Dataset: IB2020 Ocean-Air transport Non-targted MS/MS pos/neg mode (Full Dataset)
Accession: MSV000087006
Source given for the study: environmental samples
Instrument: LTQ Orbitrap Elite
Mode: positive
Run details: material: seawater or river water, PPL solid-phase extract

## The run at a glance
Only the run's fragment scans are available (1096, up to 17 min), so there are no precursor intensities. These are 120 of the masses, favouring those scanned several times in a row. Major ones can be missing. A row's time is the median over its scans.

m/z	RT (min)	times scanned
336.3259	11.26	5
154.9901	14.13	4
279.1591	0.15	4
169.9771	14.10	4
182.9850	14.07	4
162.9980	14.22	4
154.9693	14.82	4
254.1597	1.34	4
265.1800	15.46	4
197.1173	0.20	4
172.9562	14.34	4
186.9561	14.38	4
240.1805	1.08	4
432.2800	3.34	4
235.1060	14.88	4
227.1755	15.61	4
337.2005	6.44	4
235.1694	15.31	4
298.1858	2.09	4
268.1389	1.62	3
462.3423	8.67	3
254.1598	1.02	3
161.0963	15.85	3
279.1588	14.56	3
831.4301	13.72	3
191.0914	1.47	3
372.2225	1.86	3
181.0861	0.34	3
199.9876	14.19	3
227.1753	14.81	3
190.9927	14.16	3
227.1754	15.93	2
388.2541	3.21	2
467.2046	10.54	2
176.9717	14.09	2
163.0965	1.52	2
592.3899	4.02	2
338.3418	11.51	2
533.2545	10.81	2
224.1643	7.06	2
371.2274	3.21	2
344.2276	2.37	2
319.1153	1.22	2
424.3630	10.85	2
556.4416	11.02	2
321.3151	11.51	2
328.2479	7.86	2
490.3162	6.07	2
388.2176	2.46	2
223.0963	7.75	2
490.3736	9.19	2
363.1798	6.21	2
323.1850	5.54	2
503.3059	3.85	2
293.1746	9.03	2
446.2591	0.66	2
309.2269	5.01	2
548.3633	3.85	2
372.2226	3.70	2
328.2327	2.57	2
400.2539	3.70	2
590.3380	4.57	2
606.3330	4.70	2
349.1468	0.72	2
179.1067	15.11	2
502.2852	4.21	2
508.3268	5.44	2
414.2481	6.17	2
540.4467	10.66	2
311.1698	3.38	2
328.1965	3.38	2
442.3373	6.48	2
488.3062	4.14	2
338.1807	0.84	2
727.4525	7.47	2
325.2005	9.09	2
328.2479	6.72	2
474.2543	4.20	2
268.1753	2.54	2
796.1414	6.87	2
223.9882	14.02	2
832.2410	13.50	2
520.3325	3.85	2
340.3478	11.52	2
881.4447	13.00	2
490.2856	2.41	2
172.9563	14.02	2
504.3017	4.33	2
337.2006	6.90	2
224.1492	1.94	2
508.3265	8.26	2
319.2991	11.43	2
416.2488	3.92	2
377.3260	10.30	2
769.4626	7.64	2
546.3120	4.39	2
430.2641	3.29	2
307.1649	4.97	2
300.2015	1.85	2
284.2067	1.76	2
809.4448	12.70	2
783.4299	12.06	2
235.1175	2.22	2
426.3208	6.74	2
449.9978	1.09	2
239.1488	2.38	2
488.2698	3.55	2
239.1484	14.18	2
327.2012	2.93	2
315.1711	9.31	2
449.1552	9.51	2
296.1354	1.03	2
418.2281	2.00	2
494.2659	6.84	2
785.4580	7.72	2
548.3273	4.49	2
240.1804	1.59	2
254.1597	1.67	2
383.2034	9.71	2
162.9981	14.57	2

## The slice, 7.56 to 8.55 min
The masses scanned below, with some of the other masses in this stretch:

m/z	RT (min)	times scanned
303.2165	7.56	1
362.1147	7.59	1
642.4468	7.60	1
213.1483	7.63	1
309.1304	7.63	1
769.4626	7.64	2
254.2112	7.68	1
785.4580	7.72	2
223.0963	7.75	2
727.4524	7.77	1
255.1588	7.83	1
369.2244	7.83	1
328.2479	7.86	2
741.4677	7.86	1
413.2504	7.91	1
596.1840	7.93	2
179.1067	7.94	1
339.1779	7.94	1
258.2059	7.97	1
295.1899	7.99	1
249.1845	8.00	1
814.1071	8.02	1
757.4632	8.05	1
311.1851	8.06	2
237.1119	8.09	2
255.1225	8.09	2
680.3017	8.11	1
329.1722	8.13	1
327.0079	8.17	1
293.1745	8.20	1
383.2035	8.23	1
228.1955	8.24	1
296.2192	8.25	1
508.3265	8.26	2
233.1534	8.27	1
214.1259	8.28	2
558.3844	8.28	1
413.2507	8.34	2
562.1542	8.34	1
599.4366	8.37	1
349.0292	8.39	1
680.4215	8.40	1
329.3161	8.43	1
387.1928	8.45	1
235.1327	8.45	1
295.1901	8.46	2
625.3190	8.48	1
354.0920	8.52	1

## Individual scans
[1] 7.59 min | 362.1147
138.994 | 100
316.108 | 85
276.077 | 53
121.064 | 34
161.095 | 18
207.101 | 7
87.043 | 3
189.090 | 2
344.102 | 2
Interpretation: bezafibrate, C19H20ClNO4, [M+H]+, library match (level 2). SMILES CC(C)(Oc1ccc(CCNC(=O)c2ccc(Cl)cc2)cc1)C(=O)O.
Annotated peaks:
  m/z 87.043 C4H7O2+ (piece *C(C)(C)C(=O)O)
  m/z 121.064 C8H9O+
  m/z 138.994 C7H4ClO+ (piece *C(=O)c1ccc(Cl)cc1)
  m/z 161.095 C11H13O+
  m/z 189.090 C12H13O2+
  m/z 207.101 C12H15O3+ (piece *CCc1ccc(OC(C)(C)C(=O)O)cc1)
  m/z 276.077 C15H15ClNO2+ (piece *Oc1ccc(CCNC(=O)c2ccc(Cl)cc2)cc1)
  m/z 316.108 C18H19ClNO2+
  m/z 344.102 C19H19ClNO3+

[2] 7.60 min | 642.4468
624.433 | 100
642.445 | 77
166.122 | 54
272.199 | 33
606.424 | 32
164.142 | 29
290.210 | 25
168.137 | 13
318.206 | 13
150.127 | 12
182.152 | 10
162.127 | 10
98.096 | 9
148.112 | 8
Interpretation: Ion formula probably C37H60N3O6+. Estimated probability 0.80.
Annotated peaks:
  m/z 98.096 C6H12N+
  m/z 148.112 C10H14N+
  m/z 150.127 C10H16N+
  m/z 162.127 C11H16N+
  m/z 164.142 C11H18N+
  m/z 166.122 C10H16NO+
  m/z 168.137 C10H18NO+
  m/z 182.152 C11H20NO+
  m/z 272.199 C18H26NO+
  m/z 290.210 C18H28NO2+
  m/z 318.206 C19H28NO3+
  m/z 606.424 C37H56N3O4+
  m/z 624.433 C37H58N3O5+
  m/z 642.445 C37H60N3O6+ (precursor)

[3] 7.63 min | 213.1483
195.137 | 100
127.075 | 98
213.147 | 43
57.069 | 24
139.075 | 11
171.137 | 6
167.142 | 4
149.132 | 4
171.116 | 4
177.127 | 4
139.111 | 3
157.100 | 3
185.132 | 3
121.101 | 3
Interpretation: Composition C12H21O3+; not identified further. Estimated probability 1.00.
Annotated peaks:
  m/z 57.069 C4H9+
  m/z 127.075 C7H11O2+
  m/z 139.075 C8H11O2+
  m/z 167.142 C11H19O+
  m/z 171.137 C10H19O2+
  m/z 195.137 C12H19O2+
  m/z 213.147 C12H21O3+ (precursor)

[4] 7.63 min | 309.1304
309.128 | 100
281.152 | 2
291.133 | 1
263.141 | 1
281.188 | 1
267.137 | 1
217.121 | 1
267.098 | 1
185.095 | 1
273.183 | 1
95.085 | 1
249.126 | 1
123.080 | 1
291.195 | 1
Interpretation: Probably not a sample metabolite as such: calcium adduct ion, CaC14H25N2OS+. Estimated probability 0.53.

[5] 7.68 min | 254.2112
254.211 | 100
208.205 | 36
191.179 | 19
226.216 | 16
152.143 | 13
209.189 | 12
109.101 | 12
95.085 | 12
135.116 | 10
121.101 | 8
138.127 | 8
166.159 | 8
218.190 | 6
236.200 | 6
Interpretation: Composition C15H28NO2+; not identified further. Estimated probability 0.99.
Annotated peaks:
  m/z 95.085 C7H11+
  m/z 109.101 C8H13+
  m/z 121.101 C9H13+
  m/z 135.116 C10H15+
  m/z 138.127 C9H16N+
  m/z 152.143 C10H18N+
  m/z 166.159 C11H20N+
  m/z 191.179 C14H23+
  m/z 208.205 C14H26N+
  m/z 209.189 C14H25O+
  m/z 218.190 C15H24N+
  m/z 226.216 C14H28NO+
  m/z 236.200 C15H26NO+
  m/z 254.211 C15H28NO2+ (precursor)

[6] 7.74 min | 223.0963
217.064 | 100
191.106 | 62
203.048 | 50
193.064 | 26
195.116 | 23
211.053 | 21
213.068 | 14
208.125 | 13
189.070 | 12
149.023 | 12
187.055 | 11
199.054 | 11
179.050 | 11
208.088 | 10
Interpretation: Composition C12H15O4+; not identified further. A better scan would help confirm this.

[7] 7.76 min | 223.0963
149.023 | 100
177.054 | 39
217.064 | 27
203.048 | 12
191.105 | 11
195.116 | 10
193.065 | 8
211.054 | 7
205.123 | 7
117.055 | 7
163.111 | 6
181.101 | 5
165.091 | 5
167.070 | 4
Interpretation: Tentatively Diethyl phthalate, CCOC(=O)c1ccccc1C(=O)OCC (C12H14O4, [M+H]+). Estimated probability 0.64.
Possible structures for C12H14O4 [M+H]+ (probability):
  Diethyl phthalate, CCOC(=O)c1ccccc1C(=O)OCC 0.64
  other 0.36
Annotated peaks:
  m/z 117.055 C5H9O3+
  m/z 149.023 C8H5O3+
  m/z 165.091 C10H13O2+
  m/z 167.070 C9H11O3+
  m/z 177.054 C10H9O3+

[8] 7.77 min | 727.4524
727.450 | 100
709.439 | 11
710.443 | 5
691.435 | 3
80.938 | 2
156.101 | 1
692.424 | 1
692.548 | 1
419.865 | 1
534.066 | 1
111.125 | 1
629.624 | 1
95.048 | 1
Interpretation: Ion C41H63N2O9+, likely [M+H]+ of C41H62N2O9; structure open. A better scan would help confirm this. Estimated probability 0.75.
Annotated peaks:
  m/z 95.048 C6H7O+
  m/z 156.101 C8H14NO2+
  m/z 709.439 C41H61N2O8+
  m/z 727.450 C41H63N2O9+ (precursor)

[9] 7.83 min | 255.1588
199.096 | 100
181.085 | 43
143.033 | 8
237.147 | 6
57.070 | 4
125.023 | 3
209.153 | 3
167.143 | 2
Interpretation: Ion C14H23O4+, likely [M+H]+ of C14H22O4; structure open. Estimated probability 0.97.
Possible structures for C14H22O4 [M+H]+ (probability):
  dibutyl hex-3-ynedioate, CCCCOC(=O)CC#CCC(=O)OCCCC 0.06
  dibutyl 2,3-dimethylidenebutanedioate, C=C(C(=C)C(=O)OCCCC)C(=O)OCCCC 0.05
  other 0.89
Annotated peaks:
  m/z 143.033 C6H7O4+
  m/z 181.085 C10H13O3+
  m/z 199.096 C10H15O4+
  m/z 237.147 C14H21O3+

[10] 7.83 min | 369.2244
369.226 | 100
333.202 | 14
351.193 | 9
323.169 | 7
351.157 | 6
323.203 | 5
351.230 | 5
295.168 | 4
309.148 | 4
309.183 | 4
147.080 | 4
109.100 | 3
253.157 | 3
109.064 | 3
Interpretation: Losses from the precursor: 2 H2O to 333.202. Fragments with one fitting formula: 109.100 C8H13+, 109.064 C7H9O+. No confident formula. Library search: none.

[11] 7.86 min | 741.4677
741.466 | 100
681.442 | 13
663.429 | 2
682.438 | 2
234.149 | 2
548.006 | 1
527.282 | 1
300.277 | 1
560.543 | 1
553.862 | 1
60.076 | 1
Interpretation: Ion formula probably C45H66NaO7+. A better scan would help confirm this.

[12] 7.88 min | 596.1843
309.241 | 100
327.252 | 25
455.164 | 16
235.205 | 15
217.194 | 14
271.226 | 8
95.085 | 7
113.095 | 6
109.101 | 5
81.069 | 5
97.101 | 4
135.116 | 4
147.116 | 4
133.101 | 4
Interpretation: Losses from the precursor: C2H8NO4P to 455.164. Fragments with one fitting formula: 113.095 C7H13O+, 95.085 C7H11+. No confident formula. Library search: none.

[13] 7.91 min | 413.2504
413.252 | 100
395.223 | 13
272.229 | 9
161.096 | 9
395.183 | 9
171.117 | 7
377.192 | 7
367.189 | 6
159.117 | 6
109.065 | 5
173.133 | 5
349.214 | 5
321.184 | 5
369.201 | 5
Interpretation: Fragments with one fitting formula: 159.117 C12H15+, 109.065 C7H9O+. No confident formula. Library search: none.

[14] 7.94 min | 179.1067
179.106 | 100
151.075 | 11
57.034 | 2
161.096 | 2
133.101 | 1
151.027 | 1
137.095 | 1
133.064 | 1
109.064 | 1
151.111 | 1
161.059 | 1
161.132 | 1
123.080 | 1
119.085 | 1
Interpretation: Composition C11H15O2+; not identified further. Estimated probability 1.00.
Annotated peaks:
  m/z 57.034 C3H5O+
  m/z 109.064 C7H9O+
  m/z 119.085 C9H11+
  m/z 123.080 C8H11O+
  m/z 133.064 C9H9O+
  m/z 133.101 C10H13+
  m/z 137.095 C9H13O+
  m/z 151.075 C9H11O2+
  m/z 151.111 C10H15O+
  m/z 161.096 C11H13O+
  m/z 179.106 C11H15O2+ (precursor)

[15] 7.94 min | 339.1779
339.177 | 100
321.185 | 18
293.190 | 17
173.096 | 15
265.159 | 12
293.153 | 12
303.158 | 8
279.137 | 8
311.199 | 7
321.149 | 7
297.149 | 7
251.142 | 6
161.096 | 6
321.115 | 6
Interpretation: Composition C16H28NaO6+; not identified further. A better scan would help confirm this.

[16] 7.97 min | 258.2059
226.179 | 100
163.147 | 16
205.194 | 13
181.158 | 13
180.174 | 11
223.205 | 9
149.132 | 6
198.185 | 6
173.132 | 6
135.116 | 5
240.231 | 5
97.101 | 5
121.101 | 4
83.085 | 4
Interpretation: Ion C14H28NO3+, likely [M+H]+ of C14H27NO3; structure open. Estimated probability 0.96. Class: Fatty Acyls.
Possible structures for C14H27NO3 [M+H]+ (probability):
  COC(=O)CCCCCCCCCCCC(N)=O (in silico) 0.09
  14-amino-14-oxotetradecanoic acid, NC(=O)CCCCCCCCCCCCC(=O)O (in silico) 0.03
  other 0.88
Annotated peaks:
  m/z 83.085 C6H11+
  m/z 97.101 C7H13+
  m/z 121.101 C9H13+
  m/z 135.116 C10H15+
  m/z 149.132 C11H17+
  m/z 163.147 C12H19+
  m/z 173.132 C13H17+
  m/z 180.174 C12H22N+
  m/z 181.158 C12H21O+
  m/z 198.185 C12H24NO+
  m/z 226.179 C13H24NO2+

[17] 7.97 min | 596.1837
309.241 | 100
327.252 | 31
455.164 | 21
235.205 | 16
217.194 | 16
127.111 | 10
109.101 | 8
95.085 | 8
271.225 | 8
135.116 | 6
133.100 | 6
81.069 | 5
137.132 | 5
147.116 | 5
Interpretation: Losses from the precursor: C2H8NO4P to 455.164. Fragments with one fitting formula: 135.116 C10H15+, 133.100 C10H13+, 127.111 C8H15O+, 109.101 C8H13+, 95.085 C7H11+. No confident formula. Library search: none.

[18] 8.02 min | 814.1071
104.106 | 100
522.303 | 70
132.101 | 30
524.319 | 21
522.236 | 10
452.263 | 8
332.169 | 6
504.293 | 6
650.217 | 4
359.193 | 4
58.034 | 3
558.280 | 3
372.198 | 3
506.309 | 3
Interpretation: Fragments with one fitting formula: 132.101 C6H14NO2+, 104.106 C5H14NO+. No confident formula. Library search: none.

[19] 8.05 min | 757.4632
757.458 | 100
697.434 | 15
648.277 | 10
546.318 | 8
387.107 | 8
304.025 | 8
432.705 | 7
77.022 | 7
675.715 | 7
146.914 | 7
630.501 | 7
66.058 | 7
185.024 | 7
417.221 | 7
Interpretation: Ion formula probably C42H65N2O10+. A better scan would help confirm this.

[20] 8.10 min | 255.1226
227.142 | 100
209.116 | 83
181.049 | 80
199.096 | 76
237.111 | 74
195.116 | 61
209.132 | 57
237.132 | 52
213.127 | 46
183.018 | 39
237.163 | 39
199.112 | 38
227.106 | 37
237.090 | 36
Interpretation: Composition C13H19O5+; not identified further. A better scan would help confirm this.

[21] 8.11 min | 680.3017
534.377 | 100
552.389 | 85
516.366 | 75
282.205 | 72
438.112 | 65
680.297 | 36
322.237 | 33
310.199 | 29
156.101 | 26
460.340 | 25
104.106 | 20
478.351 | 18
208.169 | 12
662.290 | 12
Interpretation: Losses from the precursor: H2O to 662.290. Fragments with one fitting formula: 156.101 C8H14NO2+, 104.106 C5H14NO+. No confident formula. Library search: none.

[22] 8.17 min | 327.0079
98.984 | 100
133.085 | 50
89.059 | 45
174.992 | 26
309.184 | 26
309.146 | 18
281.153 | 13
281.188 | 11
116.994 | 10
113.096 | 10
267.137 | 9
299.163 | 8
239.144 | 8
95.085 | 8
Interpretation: Ion C9H19Cl3O4P+, likely [M+H]+ of C9H18Cl3O4P; structure open.

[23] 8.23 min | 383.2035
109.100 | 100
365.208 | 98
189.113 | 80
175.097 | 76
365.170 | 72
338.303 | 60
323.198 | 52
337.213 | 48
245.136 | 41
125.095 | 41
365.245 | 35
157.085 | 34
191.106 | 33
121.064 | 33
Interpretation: Fragments with one fitting formula: 157.085 C8H13O3+, 125.095 C8H13O+, 121.064 C8H9O+, 109.100 C8H13+. No confident formula. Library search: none.

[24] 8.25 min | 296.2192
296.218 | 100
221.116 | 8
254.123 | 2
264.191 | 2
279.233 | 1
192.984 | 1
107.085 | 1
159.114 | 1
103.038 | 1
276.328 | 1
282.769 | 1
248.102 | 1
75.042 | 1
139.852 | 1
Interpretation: Losses from the precursor: CH4O to 264.191. Fragments with one fitting formula: 103.038 C4H7O3+. No confident formula. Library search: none.

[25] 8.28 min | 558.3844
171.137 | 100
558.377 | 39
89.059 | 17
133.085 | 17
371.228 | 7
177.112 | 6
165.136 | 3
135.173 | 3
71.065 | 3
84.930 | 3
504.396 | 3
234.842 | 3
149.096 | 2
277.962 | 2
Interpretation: [M+NH4]+ of C26H52O11, probably CCCCCCCC(=O)OCCOCCOCCOCCOCCOCCOCCOCCOCCO. Estimated probability 0.72. Class: Fatty Acyls.
Possible structures for C26H52O11 [M+NH4]+ (probability):
  CCCCCCCC(=O)OCCOCCOCCOCCOCCOCCOCCOCCOCCO 0.72
  CCCCC(CC)C(=O)OCCOCCOCCOCCOCCOCCOCCOCCOCCO 0.05
  other 0.23
Annotated peaks:
  m/z 89.059 C4H9O2+ (piece *CCOCCO)
  m/z 133.085 C6H13O3+ (piece *CCOCCOCCO)
  m/z 171.137 C10H19O2+ (piece *CCOC(=O)CCCCCCC)
  m/z 177.112 C8H17O4+ (piece *CCOCCOCCOCCO)
  m/z 558.377 C26H56NO11+ (precursor)

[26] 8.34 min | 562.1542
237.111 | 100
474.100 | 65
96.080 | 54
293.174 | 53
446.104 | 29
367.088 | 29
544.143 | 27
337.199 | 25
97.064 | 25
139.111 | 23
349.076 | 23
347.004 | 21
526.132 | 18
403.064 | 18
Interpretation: Losses from the precursor: 2 H2O to 526.132. Fragments with one fitting formula: 139.111 C9H15O+, 97.064 C6H9O+, 96.080 C6H10N+. No confident formula. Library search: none.

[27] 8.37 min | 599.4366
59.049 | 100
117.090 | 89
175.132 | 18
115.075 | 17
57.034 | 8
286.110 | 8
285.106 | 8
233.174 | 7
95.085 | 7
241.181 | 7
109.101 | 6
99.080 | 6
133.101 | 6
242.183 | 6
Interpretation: [M+H]+ of C30H62O11. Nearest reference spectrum PPG (10), CC(O)COC(C)COC(C)COC(C)COC(C)COC(C)COC(C)COC(C)COC(C)COC(C)CO; the fit is partial, so an isomer is as likely. (Organic oxygen compounds > Organooxygen compounds).
Annotated peaks:
  m/z 57.034 C3H5O+
  m/z 59.049 C3H7O+
  m/z 99.080 C6H11O+
  m/z 115.075 C6H11O2+
  m/z 117.090 C6H13O2+
  m/z 175.132 C9H19O3+
  m/z 233.174 C12H25O4+

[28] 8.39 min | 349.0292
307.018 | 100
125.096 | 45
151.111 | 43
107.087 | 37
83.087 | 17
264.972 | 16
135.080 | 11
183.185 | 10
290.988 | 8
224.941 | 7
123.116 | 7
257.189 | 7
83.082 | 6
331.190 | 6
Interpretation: Losses from the precursor: C2H2O to 307.018. Fragments with one fitting formula: 125.096 C8H13O+, 123.116 C9H15+. No confident formula. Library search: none.

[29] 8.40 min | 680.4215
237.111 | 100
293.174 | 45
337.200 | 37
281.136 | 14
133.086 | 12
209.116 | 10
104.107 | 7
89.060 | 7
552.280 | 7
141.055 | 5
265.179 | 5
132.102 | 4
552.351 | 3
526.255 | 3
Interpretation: Formula candidates: C33H62NO13+, score 0.71. Assuming C33H62NO13+: assigned ions: 337.200 C19H29O5+, 293.174 C17H25O4+, 281.136 C15H21O5+, 265.179 C16H25O3+, 237.111 C13H17O4+, 209.116 C12H17O3+, 133.086 C6H13O3+, 89.060 C4H9O2+. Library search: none.

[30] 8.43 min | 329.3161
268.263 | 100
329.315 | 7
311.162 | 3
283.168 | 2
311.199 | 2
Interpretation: Tentatively N,N-dimethyl-3-(tetradecanoylamino)propan-1-amine oxide, CCCCCCCCCCCCCC(=O)NCCC[N+](C)(C)[O-] or a related isomer (C19H40N2O2, [M+H]+). Estimated probability 0.65.
Annotated peaks:
  m/z 268.263 C17H34NO+
  m/z 329.315 C19H41N2O2+ (precursor)

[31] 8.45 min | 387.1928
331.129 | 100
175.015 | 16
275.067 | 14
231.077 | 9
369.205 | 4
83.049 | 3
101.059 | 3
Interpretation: Losses from the precursor: C4H8 to 331.129. Formula candidates: C19H32O6P+, score 0.62; C24H28NaO3+, score 0.11. Top candidate: [M+H]+ of C19H31O6P. Assuming C19H32O6P+: assigned product ions: 331.129 C15H24O6P+, 275.067 C11H16O6P+, 231.077 C10H16O4P+, 175.015 C6H8O4P+. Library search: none.

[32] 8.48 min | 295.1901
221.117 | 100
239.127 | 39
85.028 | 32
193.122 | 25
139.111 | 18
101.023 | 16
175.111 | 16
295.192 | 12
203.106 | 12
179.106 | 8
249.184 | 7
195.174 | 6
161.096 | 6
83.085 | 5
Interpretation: Ion C17H27O4+, likely [M+H]+ of C17H26O4; structure open. Estimated probability 0.87.
Annotated peaks:
  m/z 83.085 C6H11+
  m/z 85.028 C4H5O2+
  m/z 101.023 C4H5O3+
  m/z 139.111 C9H15O+
  m/z 161.096 C11H13O+
  m/z 175.111 C12H15O+
  m/z 179.106 C11H15O2+
  m/z 193.122 C12H17O2+
  m/z 195.174 C13H23O+
  m/z 221.117 C13H17O3+
  m/z 239.127 C13H19O4+
  m/z 249.184 C16H25O2+
  m/z 295.192 C17H27O4+ (precursor)

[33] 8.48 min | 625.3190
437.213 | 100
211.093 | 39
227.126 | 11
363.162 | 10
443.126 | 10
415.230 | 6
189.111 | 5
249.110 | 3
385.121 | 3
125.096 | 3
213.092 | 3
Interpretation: Ion formula probably C30H50NaO12+.
Annotated peaks:
  m/z 189.111 C9H17O4+
  m/z 211.093 C9H16NaO4+
  m/z 227.126 C12H19O4+
  m/z 363.162 C14H28NaO9+
  m/z 415.230 C21H35O8+
  m/z 437.213 C21H34NaO8+

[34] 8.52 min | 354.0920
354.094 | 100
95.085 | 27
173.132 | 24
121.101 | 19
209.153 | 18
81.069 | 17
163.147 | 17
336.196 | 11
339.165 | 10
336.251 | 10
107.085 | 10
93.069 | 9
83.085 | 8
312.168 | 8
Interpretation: Fragments with one fitting formula: 121.101 C9H13+, 107.085 C8H11+, 95.085 C7H11+, 93.069 C7H9+, 83.085 C6H11+, 81.069 C6H9+. Formula candidates: C17H21ClNO3S+, score 0.08. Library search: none.

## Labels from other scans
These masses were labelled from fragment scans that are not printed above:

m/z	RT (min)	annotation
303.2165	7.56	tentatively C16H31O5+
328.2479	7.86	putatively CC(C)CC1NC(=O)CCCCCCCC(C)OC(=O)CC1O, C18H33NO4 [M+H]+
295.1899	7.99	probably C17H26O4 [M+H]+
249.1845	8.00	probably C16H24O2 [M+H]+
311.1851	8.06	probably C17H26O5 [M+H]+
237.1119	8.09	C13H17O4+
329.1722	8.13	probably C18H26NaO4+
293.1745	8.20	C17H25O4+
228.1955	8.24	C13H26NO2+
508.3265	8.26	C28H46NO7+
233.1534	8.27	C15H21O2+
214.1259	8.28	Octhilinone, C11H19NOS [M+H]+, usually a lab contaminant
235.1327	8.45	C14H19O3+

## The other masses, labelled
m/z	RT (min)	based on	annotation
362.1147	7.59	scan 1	putatively bezafibrate, C19H20ClNO4 [M+H]+
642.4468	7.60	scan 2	tentatively C37H60N3O6+
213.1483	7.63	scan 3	C12H21O3+
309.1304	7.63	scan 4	probably a calcium adduct ion
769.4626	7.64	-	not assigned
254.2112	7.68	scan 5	C15H28NO2+
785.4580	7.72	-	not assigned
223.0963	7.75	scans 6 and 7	tentatively Diethyl phthalate, C12H14O4 [M+H]+, usually a lab contaminant
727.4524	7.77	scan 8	probably C41H62N2O9 [M+H]+
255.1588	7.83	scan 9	probably C14H22O4 [M+H]+
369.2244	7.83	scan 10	not assigned
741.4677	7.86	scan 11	tentatively C45H66NaO7+
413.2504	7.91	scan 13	not assigned
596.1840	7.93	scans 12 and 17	not assigned
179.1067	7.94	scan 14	C11H15O2+
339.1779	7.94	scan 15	probably C16H28NaO6+
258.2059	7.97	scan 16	probably C14H27NO3 [M+H]+
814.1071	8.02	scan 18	not assigned
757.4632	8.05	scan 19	tentatively C42H65N2O10+
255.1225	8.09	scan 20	probably C13H19O5+
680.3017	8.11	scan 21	not assigned
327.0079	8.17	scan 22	probably C9H18Cl3O4P [M+H]+
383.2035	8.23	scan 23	not assigned
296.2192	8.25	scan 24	not assigned
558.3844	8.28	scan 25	likely CCCCCCCC(=O)OCCOCCOCCOCCOCCOCCOCCOCCOCCO, C26H52O11 [M+NH4]+, usually a lab contaminant
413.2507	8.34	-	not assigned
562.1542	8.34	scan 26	not assigned
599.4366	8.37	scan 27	tentatively PPG (10) or an isomer, C30H62O11 [M+H]+, usually a lab contaminant
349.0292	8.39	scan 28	not assigned
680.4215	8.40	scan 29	not assigned
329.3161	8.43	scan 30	tentatively N,N-dimethyl-3-(tetradecanoylamino)propan-1-amine oxide or an isomer, C19H40N2O2 [M+H]+, usually a lab contaminant
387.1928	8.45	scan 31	not assigned
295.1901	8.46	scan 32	probably C17H26O4 [M+H]+
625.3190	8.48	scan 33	tentatively C30H50NaO12+
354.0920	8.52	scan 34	not assigned